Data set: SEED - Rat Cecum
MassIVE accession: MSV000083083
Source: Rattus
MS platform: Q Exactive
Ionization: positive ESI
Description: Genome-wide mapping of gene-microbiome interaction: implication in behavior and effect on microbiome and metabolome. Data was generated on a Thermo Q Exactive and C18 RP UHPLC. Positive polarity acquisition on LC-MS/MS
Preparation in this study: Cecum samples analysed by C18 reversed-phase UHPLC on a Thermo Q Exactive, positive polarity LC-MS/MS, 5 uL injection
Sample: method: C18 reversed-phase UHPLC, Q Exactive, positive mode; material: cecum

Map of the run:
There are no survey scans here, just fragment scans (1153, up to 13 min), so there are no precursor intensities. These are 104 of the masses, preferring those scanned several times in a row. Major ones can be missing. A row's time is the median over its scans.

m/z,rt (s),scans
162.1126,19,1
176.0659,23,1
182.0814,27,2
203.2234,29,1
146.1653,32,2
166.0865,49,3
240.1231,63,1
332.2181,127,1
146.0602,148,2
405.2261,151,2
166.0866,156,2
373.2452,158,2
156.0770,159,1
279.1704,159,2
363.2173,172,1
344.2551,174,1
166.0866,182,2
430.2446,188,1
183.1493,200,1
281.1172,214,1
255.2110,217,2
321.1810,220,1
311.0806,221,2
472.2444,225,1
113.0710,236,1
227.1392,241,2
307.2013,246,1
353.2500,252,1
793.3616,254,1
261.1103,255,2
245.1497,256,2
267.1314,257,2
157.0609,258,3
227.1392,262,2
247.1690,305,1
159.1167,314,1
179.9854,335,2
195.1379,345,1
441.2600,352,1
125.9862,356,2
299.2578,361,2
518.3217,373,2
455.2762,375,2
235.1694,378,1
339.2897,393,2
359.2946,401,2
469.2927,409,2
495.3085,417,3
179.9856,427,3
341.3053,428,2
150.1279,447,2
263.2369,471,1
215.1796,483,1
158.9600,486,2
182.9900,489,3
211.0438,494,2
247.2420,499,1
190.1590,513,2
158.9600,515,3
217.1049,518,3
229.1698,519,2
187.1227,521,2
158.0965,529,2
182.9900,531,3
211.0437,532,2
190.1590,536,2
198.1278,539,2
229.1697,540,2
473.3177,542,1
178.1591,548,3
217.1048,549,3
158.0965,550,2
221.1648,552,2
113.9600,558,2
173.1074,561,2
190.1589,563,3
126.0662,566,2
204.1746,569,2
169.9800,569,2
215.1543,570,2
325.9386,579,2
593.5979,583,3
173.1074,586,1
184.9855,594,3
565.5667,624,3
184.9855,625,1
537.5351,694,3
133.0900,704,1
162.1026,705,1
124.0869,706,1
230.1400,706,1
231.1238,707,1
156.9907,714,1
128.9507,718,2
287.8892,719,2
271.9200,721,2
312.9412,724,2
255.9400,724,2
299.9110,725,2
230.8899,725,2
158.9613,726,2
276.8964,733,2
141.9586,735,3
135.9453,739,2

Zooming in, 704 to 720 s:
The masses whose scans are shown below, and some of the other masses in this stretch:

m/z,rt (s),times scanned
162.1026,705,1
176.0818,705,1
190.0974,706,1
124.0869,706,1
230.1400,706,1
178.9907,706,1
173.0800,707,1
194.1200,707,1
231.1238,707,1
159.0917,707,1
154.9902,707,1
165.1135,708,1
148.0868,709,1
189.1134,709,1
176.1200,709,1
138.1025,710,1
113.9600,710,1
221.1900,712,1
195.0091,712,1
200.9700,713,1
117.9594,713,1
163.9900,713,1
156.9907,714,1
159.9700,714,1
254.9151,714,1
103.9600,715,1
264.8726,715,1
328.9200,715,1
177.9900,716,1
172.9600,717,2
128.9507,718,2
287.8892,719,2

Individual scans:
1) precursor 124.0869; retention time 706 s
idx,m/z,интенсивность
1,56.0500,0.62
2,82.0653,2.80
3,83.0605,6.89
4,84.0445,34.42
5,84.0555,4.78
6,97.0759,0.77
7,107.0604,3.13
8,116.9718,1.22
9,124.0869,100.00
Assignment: Ion C6H10N3+, likely [M+H]+ of C6H9N3; structure open.

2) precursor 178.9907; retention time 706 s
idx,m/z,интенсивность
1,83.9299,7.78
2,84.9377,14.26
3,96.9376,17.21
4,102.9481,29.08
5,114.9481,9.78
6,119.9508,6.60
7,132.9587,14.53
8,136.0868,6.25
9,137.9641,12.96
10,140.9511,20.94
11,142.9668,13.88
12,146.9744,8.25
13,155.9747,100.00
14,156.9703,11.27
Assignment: Likely inorganic or metal-containing ion. Estimated probability 0.80.

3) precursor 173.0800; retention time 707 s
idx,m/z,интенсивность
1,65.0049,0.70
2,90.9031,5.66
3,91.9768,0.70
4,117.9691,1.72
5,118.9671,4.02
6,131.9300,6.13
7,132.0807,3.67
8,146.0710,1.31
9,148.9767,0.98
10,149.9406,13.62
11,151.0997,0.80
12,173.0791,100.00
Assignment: Fragments with one fitting formula: 146.0710 C8H8N3+.

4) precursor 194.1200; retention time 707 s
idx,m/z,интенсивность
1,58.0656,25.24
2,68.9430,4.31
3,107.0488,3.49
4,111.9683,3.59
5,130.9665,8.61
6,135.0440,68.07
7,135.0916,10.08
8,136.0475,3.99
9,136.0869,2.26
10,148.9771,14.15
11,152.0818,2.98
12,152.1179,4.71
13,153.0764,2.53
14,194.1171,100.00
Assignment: Fragments with one fitting formula: 58.0656 C3H8N+.

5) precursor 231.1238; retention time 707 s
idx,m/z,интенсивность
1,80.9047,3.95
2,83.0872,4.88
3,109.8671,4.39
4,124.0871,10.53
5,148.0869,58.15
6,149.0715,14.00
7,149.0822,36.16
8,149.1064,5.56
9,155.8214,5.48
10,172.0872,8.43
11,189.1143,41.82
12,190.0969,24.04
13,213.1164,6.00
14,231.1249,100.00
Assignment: The ion is C12H15N4O+. A better scan would help confirm this. Estimated probability 0.97.
Fragment ions:
  124.0871 = C6H10N3+
  148.0869 = C8H10N3+
  149.0715 = C8H9N2O+
  149.0822 = C7H9N4+
  149.1064 = C9H13N2+
  172.0872 = C10H10N3+
  189.1143 = C10H13N4+
  190.0969 = C10H12N3O+
  231.1249 = C12H15N4O+ precursor

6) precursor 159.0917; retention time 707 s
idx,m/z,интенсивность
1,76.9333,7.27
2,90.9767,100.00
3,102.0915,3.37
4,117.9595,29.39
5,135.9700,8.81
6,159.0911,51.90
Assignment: Likely inorganic or metal-containing ion. Estimated probability 0.80.

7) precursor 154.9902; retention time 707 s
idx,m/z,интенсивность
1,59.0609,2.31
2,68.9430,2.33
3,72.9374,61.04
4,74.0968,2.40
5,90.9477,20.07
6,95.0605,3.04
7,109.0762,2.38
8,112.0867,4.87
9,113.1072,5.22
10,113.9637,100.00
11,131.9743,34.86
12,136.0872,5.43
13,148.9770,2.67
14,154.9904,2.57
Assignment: Likely inorganic or metal-containing ion. Estimated probability 0.80.

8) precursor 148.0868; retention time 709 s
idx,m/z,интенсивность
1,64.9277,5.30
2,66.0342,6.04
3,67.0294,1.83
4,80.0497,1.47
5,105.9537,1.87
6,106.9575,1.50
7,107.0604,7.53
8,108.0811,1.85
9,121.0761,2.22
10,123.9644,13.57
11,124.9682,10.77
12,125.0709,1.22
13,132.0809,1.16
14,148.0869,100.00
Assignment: The ion is C8H10N3+.

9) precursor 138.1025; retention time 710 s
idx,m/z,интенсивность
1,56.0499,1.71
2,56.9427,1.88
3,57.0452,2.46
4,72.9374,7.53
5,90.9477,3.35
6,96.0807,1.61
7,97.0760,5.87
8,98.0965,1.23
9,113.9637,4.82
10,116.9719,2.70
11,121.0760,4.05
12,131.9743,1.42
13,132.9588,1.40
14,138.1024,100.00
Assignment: The ion is C7H12N3+.

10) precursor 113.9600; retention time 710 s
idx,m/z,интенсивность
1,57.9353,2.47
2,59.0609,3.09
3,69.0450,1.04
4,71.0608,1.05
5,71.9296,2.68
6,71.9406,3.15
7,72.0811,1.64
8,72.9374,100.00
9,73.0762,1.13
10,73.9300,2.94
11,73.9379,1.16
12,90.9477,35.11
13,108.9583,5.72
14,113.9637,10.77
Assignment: Likely inorganic or metal-containing ion. Estimated probability 0.80.

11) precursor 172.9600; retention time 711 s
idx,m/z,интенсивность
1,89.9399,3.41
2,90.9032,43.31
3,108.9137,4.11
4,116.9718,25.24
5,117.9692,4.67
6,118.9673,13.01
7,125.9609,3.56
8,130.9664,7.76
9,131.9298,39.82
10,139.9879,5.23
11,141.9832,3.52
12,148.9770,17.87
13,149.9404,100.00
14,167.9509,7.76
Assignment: Likely inorganic or metal-containing ion. Estimated probability 0.80.

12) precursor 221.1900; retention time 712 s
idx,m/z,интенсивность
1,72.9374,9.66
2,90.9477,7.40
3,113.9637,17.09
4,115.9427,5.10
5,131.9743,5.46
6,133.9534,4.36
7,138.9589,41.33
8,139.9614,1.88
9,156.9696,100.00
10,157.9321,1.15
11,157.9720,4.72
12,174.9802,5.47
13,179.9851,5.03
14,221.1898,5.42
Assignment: Likely inorganic or metal-containing ion. Estimated probability 0.80.

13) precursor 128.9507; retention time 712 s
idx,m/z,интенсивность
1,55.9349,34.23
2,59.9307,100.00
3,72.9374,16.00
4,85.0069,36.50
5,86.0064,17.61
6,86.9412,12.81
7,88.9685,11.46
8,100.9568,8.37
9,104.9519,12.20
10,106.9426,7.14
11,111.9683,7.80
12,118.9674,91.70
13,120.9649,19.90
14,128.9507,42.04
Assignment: Likely inorganic or metal-containing ion. Estimated probability 0.80.

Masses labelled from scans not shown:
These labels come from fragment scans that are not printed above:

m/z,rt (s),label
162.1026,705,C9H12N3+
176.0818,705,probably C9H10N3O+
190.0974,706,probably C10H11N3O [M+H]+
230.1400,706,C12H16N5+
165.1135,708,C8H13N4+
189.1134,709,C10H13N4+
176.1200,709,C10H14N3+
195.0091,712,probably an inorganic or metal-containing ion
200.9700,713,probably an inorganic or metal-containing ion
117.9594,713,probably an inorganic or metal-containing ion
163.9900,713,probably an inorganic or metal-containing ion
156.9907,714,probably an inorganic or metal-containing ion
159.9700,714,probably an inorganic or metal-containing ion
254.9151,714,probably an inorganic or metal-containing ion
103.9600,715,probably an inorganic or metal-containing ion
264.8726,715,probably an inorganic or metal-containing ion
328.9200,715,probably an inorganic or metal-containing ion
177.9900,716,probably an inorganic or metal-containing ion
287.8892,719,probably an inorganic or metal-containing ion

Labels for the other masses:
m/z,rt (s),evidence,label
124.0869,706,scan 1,probably C6H9N3 [M+H]+
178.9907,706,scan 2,probably an inorganic or metal-containing ion
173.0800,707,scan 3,no label
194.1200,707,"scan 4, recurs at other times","no label (perhaps background, or a peak's tail)"
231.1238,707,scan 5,probably C12H15N4O+
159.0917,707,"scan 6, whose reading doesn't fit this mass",no label
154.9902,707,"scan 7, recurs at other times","probably an inorganic or metal-containing ion (perhaps background, or a peak's tail)"
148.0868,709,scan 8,probably C8H10N3+
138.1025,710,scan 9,probably C7H12N3+
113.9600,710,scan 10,probably an inorganic or metal-containing ion
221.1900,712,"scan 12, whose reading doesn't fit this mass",no label
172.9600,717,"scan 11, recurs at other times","probably an inorganic or metal-containing ion (perhaps background, or a peak's tail)"
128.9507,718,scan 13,probably an inorganic or metal-containing ion